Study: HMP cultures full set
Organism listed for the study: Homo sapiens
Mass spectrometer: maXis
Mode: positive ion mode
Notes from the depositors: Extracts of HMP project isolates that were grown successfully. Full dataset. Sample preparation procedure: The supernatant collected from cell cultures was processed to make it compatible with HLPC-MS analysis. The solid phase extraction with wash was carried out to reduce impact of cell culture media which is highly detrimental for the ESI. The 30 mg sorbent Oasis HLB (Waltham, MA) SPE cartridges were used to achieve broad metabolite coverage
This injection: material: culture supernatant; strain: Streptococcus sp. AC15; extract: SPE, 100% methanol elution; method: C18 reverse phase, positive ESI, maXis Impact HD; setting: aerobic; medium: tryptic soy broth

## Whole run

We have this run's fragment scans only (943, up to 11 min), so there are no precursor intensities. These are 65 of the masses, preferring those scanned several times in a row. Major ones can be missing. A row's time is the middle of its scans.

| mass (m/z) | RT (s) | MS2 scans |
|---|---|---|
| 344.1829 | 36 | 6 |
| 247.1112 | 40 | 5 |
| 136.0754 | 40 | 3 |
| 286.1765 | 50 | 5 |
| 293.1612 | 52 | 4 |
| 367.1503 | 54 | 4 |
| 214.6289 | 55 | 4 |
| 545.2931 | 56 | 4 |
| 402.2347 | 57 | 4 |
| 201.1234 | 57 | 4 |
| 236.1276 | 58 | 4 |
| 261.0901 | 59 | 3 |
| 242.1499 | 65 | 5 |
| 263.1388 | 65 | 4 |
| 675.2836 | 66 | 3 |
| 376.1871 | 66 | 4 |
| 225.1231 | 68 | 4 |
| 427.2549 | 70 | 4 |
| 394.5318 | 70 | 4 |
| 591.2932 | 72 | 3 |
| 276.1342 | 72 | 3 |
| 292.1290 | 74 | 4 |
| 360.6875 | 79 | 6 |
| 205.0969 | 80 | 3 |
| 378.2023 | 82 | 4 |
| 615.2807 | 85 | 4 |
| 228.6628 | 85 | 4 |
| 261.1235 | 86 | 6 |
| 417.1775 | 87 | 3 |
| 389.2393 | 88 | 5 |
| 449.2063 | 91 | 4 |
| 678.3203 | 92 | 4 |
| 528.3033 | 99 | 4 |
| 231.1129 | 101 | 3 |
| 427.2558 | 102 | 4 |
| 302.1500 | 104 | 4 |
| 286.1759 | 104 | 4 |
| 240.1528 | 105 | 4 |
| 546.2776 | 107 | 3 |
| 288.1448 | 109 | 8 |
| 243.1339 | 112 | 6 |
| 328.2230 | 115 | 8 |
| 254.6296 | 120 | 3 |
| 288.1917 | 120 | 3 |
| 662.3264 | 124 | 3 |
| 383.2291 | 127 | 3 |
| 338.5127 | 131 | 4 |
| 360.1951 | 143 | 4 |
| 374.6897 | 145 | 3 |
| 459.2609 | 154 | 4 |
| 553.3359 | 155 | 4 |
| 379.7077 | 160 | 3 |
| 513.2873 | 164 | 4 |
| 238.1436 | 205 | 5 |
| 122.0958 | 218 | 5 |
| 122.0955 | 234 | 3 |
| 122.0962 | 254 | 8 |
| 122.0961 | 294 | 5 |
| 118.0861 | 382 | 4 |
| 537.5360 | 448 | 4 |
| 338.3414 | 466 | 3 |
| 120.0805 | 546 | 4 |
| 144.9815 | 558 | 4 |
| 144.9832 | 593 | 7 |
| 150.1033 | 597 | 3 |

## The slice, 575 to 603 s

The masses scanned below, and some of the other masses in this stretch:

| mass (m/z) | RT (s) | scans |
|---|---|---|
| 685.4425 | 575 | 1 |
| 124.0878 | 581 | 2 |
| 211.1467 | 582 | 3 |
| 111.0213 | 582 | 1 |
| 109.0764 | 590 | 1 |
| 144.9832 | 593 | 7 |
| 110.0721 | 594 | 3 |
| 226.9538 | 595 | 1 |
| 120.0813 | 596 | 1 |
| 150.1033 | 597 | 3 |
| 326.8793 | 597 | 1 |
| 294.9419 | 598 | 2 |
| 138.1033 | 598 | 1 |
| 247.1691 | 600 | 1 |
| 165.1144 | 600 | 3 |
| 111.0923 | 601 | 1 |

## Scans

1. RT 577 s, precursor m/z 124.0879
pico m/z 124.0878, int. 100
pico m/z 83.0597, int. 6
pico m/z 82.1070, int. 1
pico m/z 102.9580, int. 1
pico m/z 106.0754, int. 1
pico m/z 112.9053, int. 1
Best ion formula, uncertain: C6H10N3+. This scan alone may not settle the call. Estimated probability 0.68.
Assigned peaks:
- 124.0878 precursor
- 83.0597 C4H7N2+ loss of C2H3N

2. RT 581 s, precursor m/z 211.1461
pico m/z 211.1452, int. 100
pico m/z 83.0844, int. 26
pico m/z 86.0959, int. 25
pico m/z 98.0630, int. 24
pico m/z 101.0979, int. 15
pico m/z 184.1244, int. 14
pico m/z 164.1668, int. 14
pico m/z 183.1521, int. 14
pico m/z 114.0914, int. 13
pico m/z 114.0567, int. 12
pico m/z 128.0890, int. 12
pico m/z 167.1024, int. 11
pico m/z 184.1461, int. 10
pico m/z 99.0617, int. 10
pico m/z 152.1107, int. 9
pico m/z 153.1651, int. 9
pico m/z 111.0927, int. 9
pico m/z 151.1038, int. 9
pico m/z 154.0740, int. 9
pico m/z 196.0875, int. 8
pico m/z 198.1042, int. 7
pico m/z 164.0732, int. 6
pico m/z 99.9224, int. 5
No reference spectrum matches. No formula scored well. Neutral losses: CO to 183.1521. Low-mass fragments fit 111.0927 C6H11N2+, 83.0844 C6H11+.

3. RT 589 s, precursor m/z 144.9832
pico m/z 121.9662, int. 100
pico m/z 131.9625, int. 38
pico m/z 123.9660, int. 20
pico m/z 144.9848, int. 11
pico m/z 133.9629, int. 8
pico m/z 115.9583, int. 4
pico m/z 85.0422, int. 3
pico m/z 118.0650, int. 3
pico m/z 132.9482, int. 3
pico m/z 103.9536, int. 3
Best ion formula, uncertain: C5H2N2NaS+. This scan alone may not settle the call. Some main peaks are unassigned, so the spectrum may be mixed.

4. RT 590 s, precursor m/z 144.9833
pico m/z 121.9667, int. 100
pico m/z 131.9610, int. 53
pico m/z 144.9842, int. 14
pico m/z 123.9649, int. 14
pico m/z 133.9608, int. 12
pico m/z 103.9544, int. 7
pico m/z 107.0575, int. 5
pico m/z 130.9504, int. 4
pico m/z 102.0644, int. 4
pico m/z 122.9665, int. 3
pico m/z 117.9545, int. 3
Likely inorganic or metal-containing ion. Estimated probability 0.80.

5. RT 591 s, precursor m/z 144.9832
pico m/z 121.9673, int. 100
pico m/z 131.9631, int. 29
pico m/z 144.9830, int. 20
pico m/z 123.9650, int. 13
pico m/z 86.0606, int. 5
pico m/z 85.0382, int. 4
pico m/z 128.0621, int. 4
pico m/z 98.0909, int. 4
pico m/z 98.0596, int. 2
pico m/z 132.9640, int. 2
Best ion formula, uncertain: C5H2N2NaS+. This scan alone may not settle the call. Some main peaks are unassigned, so the spectrum may be mixed.

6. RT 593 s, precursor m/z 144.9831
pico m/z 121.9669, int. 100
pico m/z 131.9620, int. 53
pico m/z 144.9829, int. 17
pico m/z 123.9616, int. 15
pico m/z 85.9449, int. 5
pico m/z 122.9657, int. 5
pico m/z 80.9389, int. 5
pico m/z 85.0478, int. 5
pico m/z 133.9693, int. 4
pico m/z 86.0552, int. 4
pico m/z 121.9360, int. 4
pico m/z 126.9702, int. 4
Likely inorganic or metal-containing ion. Estimated probability 0.80.

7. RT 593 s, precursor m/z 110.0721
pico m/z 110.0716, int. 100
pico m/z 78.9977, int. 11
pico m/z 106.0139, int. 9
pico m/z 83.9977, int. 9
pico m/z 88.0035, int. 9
Ion formula C5H8N3+; adduct and structure open. This scan alone may not settle the call.

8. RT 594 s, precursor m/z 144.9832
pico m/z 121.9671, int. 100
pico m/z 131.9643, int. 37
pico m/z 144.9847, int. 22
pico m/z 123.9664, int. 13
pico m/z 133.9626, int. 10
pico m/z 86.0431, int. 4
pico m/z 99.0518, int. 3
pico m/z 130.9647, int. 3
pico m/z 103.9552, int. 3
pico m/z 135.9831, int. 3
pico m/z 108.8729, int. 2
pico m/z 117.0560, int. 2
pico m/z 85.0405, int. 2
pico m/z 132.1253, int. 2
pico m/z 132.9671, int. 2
Likely inorganic or metal-containing ion. Estimated probability 0.80.

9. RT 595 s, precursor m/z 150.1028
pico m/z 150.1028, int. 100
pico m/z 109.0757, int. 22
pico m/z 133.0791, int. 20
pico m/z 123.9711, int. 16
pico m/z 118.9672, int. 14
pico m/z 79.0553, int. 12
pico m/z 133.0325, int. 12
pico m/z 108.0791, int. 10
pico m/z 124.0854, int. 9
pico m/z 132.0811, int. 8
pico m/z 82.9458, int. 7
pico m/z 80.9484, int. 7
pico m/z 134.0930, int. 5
Best ion formula, uncertain: C8H12N3+.

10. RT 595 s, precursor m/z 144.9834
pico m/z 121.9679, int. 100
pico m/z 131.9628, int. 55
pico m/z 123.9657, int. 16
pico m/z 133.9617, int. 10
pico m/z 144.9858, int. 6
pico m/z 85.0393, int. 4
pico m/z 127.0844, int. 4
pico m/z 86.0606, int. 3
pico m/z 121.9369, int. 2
Best ion formula, uncertain: C5H2N2NaS+. This scan alone may not settle the call. Some main peaks are unassigned, so the spectrum may be mixed.

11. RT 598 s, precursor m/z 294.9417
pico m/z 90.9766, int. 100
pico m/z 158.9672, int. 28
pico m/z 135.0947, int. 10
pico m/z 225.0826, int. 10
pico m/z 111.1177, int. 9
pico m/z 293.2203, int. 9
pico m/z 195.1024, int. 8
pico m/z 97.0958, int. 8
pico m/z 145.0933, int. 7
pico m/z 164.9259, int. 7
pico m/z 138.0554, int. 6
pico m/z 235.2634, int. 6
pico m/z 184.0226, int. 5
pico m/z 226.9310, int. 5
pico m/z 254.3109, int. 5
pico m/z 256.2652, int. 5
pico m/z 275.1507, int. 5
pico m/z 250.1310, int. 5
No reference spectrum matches. No formula scored well.

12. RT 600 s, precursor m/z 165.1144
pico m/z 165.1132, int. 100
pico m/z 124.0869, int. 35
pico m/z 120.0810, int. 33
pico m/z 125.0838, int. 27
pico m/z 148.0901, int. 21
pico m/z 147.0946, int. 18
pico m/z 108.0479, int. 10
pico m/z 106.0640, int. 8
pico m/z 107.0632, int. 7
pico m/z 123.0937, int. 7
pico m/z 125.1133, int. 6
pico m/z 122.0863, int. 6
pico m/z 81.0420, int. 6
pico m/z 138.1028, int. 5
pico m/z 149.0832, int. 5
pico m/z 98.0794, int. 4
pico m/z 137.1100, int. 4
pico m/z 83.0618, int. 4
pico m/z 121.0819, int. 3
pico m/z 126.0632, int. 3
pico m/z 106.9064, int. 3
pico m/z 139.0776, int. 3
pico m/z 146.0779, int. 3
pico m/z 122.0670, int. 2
Best ion formula, uncertain: C8H13N4+. This scan alone may not settle the call.

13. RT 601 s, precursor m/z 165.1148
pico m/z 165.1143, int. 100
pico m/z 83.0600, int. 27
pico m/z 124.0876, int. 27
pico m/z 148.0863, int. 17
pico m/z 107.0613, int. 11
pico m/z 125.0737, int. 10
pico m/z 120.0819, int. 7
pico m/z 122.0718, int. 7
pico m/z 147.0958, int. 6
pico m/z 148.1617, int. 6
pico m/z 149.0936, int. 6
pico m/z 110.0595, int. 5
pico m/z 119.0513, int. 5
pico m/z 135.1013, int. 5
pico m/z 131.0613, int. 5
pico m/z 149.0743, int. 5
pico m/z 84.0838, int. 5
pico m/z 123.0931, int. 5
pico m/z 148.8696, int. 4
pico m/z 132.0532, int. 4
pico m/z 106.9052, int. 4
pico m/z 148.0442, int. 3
Best ion formula, uncertain: C8H13N4+. This scan alone may not settle the call. Estimated probability 0.76.
Assigned peaks:
- 165.1143 precursor
- 149.0936 C8H11N3+•
- 148.0863 C8H10N3+ loss of NH3
- 124.0876 C6H10N3+ loss of C2H3N
- 122.0718 C6H8N3+ loss of C2H5N
- 110.0595 C4H6N4+•
- 107.0613 C6H7N2+ loss of C2H6N2
- 83.0600 C4H7N2+ loss of C4H6N2

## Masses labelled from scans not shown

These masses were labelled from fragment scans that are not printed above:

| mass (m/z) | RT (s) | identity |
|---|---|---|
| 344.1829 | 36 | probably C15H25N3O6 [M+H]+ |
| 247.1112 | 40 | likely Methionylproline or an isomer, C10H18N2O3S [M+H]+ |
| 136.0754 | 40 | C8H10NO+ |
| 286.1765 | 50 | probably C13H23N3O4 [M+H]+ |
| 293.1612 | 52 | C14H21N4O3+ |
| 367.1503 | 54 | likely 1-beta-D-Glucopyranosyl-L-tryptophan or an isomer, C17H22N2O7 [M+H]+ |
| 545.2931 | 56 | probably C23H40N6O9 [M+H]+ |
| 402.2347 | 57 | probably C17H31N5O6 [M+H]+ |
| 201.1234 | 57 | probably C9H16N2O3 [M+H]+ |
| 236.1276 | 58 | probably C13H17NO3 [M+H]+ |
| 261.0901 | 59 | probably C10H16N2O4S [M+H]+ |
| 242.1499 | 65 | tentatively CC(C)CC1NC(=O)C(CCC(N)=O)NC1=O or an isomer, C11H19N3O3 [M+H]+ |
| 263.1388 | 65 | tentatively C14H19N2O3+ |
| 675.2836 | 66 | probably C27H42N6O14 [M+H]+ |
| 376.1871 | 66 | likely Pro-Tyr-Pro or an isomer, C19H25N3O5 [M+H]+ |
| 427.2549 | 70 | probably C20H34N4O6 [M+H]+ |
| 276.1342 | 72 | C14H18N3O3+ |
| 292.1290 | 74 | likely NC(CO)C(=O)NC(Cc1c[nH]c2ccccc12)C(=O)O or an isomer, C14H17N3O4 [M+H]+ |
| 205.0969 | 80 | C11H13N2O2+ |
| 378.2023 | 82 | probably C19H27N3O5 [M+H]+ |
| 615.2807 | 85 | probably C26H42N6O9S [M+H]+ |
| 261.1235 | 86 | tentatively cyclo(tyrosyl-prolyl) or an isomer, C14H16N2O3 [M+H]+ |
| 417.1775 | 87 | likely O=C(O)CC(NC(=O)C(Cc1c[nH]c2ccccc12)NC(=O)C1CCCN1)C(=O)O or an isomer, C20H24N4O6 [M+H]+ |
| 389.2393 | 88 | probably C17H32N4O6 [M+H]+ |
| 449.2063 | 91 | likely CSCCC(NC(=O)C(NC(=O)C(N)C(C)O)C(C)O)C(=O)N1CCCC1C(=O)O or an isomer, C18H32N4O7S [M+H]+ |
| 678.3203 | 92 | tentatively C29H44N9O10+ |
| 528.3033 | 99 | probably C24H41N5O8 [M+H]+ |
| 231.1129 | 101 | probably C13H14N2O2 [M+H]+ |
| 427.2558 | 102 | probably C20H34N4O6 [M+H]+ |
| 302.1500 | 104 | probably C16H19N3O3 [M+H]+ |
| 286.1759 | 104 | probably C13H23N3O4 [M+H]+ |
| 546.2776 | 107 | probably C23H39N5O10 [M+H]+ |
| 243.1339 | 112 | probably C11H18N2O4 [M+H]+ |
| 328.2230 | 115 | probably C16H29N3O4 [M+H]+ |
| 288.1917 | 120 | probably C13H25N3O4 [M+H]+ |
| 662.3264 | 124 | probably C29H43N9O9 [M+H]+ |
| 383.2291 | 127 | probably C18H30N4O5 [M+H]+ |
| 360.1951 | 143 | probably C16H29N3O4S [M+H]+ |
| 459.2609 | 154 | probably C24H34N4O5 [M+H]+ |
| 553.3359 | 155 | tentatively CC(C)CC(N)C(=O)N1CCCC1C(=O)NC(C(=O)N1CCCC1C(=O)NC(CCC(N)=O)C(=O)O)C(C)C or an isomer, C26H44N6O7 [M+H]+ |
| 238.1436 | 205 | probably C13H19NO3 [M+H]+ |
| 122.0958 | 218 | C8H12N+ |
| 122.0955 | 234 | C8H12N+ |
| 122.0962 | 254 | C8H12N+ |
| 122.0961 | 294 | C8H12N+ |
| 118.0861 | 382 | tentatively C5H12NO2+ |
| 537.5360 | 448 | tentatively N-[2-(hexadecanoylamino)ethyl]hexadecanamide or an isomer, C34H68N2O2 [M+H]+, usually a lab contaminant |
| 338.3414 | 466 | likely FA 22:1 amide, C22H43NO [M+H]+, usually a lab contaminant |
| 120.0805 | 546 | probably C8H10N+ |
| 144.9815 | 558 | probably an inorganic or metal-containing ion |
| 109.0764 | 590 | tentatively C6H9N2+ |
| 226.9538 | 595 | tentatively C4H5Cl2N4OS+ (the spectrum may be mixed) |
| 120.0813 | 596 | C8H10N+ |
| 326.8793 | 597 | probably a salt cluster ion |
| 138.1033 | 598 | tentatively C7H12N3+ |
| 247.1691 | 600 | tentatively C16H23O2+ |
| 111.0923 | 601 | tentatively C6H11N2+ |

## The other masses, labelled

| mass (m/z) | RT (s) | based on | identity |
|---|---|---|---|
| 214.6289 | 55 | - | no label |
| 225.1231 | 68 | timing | probably [M+H-NH3]+ of the molecule that gives 242.1499 (tentatively CC(C)CC1NC(=O)C(CCC(N)=O)NC1=O or an isomer) |
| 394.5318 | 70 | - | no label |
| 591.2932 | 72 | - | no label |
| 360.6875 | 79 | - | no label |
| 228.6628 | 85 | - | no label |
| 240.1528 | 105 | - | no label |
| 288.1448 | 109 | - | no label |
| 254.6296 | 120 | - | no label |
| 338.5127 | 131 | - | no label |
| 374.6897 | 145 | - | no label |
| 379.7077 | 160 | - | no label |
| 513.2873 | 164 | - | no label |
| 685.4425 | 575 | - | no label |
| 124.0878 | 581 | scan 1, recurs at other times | tentatively C6H10N3+ (perhaps background, or a peak's tail) |
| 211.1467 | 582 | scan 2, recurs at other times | no label (perhaps background, or a peak's tail) |
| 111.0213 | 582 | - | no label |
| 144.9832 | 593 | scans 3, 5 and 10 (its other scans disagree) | tentatively C5H2N2NaS+ (the spectrum may be mixed) |
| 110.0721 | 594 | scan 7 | probably C5H8N3+ |
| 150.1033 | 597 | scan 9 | tentatively C8H12N3+ |
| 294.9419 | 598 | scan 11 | no label |
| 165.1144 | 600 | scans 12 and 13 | tentatively C8H13N4+ |

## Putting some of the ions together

- At 65 s, 2 masses probably come from one molecule, tentatively CC(C)CC1NC(=O)C(CCC(N)=O)NC1=O or an isomer (C11H19N3O3): 242.1499 [M+H]+ and 225.1231 [M+H-NH3]+.